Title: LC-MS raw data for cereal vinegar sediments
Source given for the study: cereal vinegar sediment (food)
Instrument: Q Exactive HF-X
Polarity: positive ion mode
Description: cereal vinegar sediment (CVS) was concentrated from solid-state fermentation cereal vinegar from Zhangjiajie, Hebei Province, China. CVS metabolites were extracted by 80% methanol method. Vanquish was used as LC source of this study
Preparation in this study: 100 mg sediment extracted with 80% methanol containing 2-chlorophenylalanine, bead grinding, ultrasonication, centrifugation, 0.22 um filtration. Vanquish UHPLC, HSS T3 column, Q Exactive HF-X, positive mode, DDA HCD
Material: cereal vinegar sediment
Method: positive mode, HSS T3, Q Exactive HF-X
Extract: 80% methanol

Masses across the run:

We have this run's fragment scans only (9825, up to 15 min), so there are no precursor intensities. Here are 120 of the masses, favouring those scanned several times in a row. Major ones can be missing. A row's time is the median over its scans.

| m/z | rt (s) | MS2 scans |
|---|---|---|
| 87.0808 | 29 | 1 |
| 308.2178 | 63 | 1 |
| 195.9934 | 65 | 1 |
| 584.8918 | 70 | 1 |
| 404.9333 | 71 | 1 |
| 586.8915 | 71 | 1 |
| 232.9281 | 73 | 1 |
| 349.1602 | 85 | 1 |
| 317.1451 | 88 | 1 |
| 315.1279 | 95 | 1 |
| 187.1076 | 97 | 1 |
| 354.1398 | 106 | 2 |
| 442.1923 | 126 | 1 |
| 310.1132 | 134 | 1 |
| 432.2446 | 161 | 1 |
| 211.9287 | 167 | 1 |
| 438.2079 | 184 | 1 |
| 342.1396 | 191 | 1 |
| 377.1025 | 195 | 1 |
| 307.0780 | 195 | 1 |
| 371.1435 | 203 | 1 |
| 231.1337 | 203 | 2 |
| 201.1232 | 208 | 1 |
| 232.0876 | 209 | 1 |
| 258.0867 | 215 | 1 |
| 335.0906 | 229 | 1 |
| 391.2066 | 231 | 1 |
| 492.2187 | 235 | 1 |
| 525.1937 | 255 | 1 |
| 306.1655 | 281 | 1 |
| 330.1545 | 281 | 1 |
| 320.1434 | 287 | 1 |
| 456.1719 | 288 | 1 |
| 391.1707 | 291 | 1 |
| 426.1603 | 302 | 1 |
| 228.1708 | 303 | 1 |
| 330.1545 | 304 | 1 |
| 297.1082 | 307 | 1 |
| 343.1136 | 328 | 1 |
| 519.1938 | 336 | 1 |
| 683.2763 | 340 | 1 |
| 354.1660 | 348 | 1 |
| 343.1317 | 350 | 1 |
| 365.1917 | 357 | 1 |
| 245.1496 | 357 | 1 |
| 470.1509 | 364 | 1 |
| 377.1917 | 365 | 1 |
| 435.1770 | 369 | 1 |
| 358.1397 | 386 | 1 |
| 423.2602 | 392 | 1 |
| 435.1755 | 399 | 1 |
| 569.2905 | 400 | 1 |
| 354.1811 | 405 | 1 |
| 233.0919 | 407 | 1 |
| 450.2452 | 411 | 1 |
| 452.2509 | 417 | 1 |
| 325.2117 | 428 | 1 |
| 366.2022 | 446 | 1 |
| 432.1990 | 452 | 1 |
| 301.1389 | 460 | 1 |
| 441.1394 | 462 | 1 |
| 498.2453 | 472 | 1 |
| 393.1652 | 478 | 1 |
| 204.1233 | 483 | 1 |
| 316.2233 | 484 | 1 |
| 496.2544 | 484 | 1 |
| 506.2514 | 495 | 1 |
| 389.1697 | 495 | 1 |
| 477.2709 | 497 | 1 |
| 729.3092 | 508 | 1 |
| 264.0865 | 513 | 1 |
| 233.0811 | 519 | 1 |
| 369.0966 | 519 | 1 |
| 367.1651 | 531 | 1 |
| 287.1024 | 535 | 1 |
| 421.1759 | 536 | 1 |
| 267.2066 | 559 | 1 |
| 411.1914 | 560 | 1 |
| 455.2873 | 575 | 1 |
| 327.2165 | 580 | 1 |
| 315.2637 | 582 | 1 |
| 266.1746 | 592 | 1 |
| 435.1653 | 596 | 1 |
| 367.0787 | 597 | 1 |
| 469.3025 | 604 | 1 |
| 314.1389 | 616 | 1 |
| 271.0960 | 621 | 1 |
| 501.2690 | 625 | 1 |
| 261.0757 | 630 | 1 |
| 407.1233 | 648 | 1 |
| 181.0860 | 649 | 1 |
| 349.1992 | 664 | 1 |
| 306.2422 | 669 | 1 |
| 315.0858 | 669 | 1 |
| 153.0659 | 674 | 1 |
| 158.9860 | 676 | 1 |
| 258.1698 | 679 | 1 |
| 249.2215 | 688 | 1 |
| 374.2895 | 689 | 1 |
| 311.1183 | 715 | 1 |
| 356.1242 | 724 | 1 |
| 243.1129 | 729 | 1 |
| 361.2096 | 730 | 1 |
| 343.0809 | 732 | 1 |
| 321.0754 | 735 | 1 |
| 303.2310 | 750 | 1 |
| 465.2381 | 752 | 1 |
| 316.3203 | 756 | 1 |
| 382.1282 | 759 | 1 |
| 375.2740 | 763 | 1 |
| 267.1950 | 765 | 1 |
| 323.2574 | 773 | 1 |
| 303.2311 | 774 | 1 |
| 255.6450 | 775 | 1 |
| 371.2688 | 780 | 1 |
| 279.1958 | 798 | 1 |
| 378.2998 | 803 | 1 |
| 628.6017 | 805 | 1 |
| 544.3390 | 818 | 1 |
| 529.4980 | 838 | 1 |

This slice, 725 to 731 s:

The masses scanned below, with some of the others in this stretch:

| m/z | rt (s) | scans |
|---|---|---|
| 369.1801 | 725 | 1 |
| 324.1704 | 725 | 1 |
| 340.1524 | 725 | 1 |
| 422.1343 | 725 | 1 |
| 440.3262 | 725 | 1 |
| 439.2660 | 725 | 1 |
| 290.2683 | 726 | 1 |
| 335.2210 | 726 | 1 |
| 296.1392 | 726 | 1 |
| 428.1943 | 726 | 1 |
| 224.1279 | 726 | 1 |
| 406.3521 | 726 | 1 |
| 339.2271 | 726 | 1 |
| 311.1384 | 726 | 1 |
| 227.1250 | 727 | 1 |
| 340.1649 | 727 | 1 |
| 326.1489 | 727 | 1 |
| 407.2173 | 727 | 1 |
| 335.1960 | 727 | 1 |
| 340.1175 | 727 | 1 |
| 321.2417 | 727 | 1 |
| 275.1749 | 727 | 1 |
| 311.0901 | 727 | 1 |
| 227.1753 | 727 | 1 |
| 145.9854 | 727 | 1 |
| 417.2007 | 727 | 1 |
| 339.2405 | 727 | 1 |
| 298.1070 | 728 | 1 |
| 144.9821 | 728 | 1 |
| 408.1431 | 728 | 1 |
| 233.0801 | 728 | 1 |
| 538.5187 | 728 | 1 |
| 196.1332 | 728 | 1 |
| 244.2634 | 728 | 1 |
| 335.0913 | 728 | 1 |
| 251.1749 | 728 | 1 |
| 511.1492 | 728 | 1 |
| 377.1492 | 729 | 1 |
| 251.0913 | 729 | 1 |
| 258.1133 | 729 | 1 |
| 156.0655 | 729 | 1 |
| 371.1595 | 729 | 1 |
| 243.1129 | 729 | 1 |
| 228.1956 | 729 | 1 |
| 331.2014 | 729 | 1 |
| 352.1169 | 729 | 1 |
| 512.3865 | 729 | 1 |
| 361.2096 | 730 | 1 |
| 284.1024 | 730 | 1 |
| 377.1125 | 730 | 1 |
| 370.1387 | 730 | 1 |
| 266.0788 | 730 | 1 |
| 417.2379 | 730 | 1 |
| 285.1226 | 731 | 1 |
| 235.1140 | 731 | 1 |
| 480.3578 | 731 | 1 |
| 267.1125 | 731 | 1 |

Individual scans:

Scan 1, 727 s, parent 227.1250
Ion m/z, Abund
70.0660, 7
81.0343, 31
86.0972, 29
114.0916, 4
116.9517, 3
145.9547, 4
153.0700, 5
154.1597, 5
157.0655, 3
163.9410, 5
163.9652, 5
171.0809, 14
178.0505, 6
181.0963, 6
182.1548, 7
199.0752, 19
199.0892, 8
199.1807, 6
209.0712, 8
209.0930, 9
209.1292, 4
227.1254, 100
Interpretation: Unassigned.

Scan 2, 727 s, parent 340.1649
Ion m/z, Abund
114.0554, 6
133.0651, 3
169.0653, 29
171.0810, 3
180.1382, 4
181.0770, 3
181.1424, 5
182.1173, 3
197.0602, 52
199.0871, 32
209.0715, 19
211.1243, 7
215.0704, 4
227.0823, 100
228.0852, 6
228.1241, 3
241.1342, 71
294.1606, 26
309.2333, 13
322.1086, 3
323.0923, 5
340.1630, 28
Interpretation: C19H22N3O3+; most likely C19H21N3O3 as [M+H]+. No structure assigned. Estimated probability 0.84.
Candidates for C19H21N3O3 [M+H]+, with the chance of each: CCC(C)C(NC(=O)c1cc2c([nH]c3ccccc32)c(C)n1)C(=O)O: 0.07; Cc1nc(C(=O)NC(CC(C)C)C(=O)O)cc2c1[nH]c1ccccc12: 0.05; not listed: 0.88

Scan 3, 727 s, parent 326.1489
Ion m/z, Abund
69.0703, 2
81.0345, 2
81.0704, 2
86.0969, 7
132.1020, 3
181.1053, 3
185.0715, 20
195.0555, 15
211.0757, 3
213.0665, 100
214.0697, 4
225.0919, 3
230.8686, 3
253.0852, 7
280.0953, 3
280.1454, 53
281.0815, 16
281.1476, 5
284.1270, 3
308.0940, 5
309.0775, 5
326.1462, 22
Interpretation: C18H20N3O3+; most likely C18H19N3O3 as [M+H]+. No structure assigned. Estimated probability 0.94.
Candidates for C18H19N3O3 [M+H]+, with the chance of each: CC(C)CC(NC(=O)c1cc2c(cn1)[nH]c1ccccc12)C(=O)O: 0.22; CCC(C)C(NC(=O)c1cc2c(cn1)[nH]c1ccccc12)C(=O)O: 0.18; not listed: 0.60

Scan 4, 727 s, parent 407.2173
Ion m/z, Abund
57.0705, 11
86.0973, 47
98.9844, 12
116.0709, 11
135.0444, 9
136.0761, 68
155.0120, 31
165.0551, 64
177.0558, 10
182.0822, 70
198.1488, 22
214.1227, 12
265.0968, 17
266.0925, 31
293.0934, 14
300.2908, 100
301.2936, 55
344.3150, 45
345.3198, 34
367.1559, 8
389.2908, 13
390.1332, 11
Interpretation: Ion formula probably C21H31N2O6+.

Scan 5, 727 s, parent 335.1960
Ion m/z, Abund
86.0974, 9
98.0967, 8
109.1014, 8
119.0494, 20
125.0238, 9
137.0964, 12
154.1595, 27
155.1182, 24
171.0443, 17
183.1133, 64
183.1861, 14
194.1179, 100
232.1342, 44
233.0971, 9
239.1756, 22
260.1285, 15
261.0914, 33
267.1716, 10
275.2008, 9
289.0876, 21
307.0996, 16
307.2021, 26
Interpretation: Precursor loses CO to 307.2021. Low-mass fragments fit 154.1595 C10H20N+, 137.0964 C9H13O+, 125.0238 C6H5O3+, 98.0967 C6H12N+, 86.0974 C5H12N+. Ranked ion formulas (unconfirmed): C18H27N2O4+ 0.42.

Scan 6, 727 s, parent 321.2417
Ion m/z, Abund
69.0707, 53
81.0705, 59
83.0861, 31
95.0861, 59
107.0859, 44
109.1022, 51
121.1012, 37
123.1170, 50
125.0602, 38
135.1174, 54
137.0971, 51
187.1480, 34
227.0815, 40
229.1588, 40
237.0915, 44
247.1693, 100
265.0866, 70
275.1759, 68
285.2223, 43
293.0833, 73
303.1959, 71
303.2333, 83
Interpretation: Precursor loses H2O to 303.2333, 2 H2O to 285.2223. The ion is C20H33O3+. Estimated probability 0.99.
Candidates for C20H32O3 [M+H]+, with the chance of each: CC1=CC(=O)CC2C1(C)CCC(C)C2(C)CCC(C)CC(=O)O: 0.13; not listed: 0.87

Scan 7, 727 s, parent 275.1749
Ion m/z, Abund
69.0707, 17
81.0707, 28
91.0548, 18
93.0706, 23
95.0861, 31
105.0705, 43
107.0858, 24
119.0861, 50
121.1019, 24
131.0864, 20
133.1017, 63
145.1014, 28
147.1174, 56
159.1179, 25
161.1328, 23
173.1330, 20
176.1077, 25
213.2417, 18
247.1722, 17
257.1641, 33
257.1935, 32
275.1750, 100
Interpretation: Ion formula probably C16H23N2O2+. Estimated probability 0.56.

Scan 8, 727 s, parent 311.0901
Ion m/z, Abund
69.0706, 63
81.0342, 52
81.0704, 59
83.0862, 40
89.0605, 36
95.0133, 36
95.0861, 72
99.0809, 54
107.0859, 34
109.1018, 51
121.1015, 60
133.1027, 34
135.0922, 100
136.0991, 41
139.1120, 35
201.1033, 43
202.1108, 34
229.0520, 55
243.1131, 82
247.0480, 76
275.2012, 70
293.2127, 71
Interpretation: Low-mass fragments fit 135.0922 C8H11N2+, 121.1015 C9H13+, 95.0861 C7H11+, 81.0704 C6H9+, 69.0706 C5H9+.

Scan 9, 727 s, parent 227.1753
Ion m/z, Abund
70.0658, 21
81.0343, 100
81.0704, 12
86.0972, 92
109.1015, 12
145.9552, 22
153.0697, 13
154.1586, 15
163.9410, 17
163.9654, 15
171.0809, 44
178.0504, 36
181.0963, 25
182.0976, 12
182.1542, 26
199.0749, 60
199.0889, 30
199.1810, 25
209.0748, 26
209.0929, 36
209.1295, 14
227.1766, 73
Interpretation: Precursor loses CO to 199.1810, CH3NO to 182.1542. Ion formula probably C12H23N2O2+.

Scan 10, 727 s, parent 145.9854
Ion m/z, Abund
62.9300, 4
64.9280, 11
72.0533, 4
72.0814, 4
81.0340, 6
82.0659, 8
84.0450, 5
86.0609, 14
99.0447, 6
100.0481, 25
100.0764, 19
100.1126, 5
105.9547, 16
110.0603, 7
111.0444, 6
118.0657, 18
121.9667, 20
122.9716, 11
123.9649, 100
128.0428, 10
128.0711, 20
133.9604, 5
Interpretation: No confident match or formula.

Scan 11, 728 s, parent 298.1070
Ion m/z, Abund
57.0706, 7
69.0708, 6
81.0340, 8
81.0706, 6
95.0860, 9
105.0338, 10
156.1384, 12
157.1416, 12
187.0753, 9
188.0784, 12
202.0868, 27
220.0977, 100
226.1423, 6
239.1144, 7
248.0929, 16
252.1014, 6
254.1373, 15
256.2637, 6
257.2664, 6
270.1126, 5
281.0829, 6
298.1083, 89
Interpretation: Ion formula probably C17H16NO4+. Another ion of the same compound would help confirm this.

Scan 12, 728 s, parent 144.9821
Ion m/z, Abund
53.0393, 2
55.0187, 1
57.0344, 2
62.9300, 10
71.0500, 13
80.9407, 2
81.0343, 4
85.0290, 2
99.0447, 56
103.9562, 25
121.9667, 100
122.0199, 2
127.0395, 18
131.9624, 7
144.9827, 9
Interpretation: Likely inorganic or metal-containing ion. A better scan would help confirm this. Estimated probability 0.78.

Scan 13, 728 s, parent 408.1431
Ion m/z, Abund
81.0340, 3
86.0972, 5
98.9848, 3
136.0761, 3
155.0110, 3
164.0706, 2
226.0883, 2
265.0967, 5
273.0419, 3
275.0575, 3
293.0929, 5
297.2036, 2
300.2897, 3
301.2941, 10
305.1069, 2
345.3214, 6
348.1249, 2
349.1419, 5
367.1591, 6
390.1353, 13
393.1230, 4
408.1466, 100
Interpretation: Precursor loses H2O to 390.1353. Low-mass fragments fit 136.0761 C8H10NO+, 86.0972 C5H12N+, 81.0340 C5H5O+.

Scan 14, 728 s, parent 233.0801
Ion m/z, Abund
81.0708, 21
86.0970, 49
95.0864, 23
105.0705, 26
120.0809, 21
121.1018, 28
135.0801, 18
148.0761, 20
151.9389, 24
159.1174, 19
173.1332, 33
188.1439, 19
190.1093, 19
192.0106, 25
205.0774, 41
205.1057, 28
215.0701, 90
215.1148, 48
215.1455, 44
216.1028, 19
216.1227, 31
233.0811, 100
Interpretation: Precursor loses H2O to 215.0701. Low-mass fragments fit 121.1018 C9H13+, 105.0705 C8H9+, 95.0864 C7H11+, 86.0970 C5H12N+, 81.0708 C6H9+.

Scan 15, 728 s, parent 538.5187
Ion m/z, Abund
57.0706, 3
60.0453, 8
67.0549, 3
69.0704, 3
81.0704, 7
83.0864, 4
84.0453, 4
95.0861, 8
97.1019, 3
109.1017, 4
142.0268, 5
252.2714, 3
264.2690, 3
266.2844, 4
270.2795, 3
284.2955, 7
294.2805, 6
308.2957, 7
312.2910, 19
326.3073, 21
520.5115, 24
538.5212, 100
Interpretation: The ion is C34H68NO3+. Estimated probability 1.00.

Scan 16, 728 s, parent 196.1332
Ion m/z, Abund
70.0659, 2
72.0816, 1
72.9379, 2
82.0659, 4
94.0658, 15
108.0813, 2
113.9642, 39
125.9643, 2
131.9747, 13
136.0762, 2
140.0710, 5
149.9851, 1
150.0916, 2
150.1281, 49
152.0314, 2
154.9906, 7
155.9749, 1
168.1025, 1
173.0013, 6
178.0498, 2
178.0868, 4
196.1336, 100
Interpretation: The ion is C11H18NO2+. Estimated probability 0.91.

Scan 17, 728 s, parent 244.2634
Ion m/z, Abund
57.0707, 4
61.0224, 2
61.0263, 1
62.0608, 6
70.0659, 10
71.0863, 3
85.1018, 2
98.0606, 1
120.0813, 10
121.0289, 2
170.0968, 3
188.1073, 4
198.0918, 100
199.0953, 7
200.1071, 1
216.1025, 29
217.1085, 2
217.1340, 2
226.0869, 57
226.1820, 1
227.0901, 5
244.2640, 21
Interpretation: C15H34NO+; most likely C15H33NO as [M+H]+. No structure assigned. Some main peaks are unassigned, so the spectrum may be mixed.

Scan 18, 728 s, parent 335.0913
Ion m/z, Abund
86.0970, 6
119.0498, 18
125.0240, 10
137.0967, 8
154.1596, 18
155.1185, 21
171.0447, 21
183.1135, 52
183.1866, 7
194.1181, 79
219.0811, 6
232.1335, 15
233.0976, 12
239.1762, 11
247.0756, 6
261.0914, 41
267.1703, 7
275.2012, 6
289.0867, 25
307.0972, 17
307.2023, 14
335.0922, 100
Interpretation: Precursor loses CO to 307.0972, CH2O2 to 289.0867, C2H2O3 to 261.0914. Low-mass fragments fit 155.1185 C8H15N2O+, 137.0967 C9H13O+, 125.0240 C6H5O3+, 86.0970 C5H12N+. Ranked ion formulas (unconfirmed): C12H19N2O7S+ 0.21.

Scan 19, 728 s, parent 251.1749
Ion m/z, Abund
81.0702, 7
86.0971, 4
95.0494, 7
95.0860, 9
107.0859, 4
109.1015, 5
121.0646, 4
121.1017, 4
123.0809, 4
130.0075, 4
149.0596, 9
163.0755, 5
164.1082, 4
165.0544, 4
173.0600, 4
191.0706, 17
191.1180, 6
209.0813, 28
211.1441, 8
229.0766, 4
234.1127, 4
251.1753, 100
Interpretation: Low-mass fragments fit 109.1015 C8H13+, 95.0860 C7H11+, 95.0494 C6H7O+, 86.0971 C5H12N+, 81.0702 C6H9+.

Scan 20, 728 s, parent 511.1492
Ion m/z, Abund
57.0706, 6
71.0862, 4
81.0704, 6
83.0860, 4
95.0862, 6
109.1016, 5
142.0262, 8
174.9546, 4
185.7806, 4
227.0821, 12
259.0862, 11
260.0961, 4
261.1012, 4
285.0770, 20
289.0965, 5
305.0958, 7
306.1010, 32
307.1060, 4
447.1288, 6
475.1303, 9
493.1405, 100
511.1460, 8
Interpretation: Precursor loses H2O to 493.1405. Low-mass fragments fit 109.1016 C8H13+, 95.0862 C7H11+, 81.0704 C6H9+, 57.0706 C4H9+. Ranked ion formulas (unconfirmed): C21H27N4O9S+ 0.29.

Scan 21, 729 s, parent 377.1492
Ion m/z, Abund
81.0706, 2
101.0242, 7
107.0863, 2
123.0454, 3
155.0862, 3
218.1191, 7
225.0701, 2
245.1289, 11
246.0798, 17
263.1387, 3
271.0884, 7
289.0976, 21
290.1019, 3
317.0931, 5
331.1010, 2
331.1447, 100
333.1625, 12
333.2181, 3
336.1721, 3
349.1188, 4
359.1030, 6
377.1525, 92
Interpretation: Best formula C22H20N2O4 as [M+H]+; not identified further.

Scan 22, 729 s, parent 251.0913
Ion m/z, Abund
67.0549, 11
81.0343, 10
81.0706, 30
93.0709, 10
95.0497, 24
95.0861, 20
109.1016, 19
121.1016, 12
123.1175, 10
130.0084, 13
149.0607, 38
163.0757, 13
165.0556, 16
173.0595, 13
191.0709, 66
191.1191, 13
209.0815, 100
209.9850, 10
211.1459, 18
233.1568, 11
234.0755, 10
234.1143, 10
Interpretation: Precursor loses C2H2O to 209.0815, C2H4O2 to 191.0709. C13H15O5+; most likely C13H14O5 as [M+H]+. No structure assigned. Estimated probability 0.83.

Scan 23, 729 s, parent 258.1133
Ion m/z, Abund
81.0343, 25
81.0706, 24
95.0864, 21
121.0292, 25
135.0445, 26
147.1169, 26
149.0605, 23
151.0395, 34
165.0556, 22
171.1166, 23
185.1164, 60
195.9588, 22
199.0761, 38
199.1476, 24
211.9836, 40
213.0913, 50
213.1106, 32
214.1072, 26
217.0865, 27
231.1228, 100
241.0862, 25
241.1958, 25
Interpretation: Ion formula probably C15H16NO3+. A better scan would help confirm this.

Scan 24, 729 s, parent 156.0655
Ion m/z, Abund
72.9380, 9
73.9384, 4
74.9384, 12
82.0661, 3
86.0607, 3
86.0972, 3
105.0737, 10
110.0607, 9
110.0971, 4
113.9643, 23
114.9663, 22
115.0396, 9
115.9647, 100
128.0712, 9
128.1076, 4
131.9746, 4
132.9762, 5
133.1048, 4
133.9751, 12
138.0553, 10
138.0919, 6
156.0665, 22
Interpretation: Precursor loses H2O to 138.0553. Ion formula probably C7H10NO3+. This spectrum alone may not be enough to confirm it. Some main peaks are unassigned, so the spectrum may be mixed.

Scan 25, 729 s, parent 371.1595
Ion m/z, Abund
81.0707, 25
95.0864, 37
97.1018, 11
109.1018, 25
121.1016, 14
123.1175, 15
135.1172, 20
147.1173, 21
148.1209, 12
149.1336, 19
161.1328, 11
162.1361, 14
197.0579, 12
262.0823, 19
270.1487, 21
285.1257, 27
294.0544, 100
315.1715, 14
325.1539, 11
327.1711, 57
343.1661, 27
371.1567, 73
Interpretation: Precursor loses CO to 343.1661, CO2 to 327.1711. Low-mass fragments fit 147.1173 C11H15+, 135.1172 C10H15+, 109.1018 C8H13+, 95.0864 C7H11+, 81.0707 C6H9+.

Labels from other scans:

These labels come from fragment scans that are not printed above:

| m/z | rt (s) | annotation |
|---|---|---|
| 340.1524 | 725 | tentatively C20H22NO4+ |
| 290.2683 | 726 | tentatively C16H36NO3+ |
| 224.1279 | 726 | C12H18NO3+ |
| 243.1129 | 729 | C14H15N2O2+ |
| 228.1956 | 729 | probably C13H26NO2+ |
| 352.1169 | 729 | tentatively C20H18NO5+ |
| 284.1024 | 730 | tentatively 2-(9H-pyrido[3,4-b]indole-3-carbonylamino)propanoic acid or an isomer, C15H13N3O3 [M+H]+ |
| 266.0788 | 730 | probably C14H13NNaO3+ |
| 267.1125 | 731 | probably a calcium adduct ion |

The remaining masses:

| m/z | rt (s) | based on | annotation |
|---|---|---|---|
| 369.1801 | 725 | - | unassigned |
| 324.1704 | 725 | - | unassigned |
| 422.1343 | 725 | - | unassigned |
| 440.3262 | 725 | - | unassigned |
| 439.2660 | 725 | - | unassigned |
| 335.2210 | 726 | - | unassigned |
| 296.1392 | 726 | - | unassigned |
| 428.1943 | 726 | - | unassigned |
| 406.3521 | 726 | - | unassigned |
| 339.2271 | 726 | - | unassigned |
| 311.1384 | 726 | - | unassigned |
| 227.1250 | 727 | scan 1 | unassigned |
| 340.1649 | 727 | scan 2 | probably C19H21N3O3 [M+H]+ |
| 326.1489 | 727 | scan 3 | probably C18H19N3O3 [M+H]+ |
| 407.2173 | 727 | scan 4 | tentatively C21H31N2O6+ |
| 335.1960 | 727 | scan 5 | unassigned |
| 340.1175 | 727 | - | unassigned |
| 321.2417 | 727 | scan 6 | C20H33O3+ |
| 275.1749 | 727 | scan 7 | tentatively C16H23N2O2+ |
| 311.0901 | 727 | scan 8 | unassigned |
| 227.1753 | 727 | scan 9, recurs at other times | tentatively C12H23N2O2+ (perhaps background, or a peak's tail) |
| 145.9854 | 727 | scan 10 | unassigned |
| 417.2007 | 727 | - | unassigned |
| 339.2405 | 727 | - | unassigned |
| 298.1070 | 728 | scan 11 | tentatively C17H16NO4+ |
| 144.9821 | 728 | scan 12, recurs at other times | probably an inorganic or metal-containing ion (perhaps background, or a peak's tail) |
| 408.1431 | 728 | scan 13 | unassigned |
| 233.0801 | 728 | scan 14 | unassigned |
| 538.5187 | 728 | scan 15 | C34H68NO3+ |
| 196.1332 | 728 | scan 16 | C11H18NO2+ |
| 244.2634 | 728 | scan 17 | probably C15H33NO [M+H]+ (the spectrum may be mixed) |
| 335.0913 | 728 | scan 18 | unassigned |
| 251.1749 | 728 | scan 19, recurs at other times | unassigned (perhaps background, or a peak's tail) |
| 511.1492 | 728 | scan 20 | unassigned |
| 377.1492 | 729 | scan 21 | probably C22H20N2O4 [M+H]+ |
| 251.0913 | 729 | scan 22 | probably C13H14O5 [M+H]+ |
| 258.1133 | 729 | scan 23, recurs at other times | tentatively C15H16NO3+ (perhaps background, or a peak's tail) |
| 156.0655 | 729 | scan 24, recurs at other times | tentatively C7H10NO3+ (the spectrum may be mixed) (perhaps background, or a peak's tail) |
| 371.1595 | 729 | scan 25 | unassigned |
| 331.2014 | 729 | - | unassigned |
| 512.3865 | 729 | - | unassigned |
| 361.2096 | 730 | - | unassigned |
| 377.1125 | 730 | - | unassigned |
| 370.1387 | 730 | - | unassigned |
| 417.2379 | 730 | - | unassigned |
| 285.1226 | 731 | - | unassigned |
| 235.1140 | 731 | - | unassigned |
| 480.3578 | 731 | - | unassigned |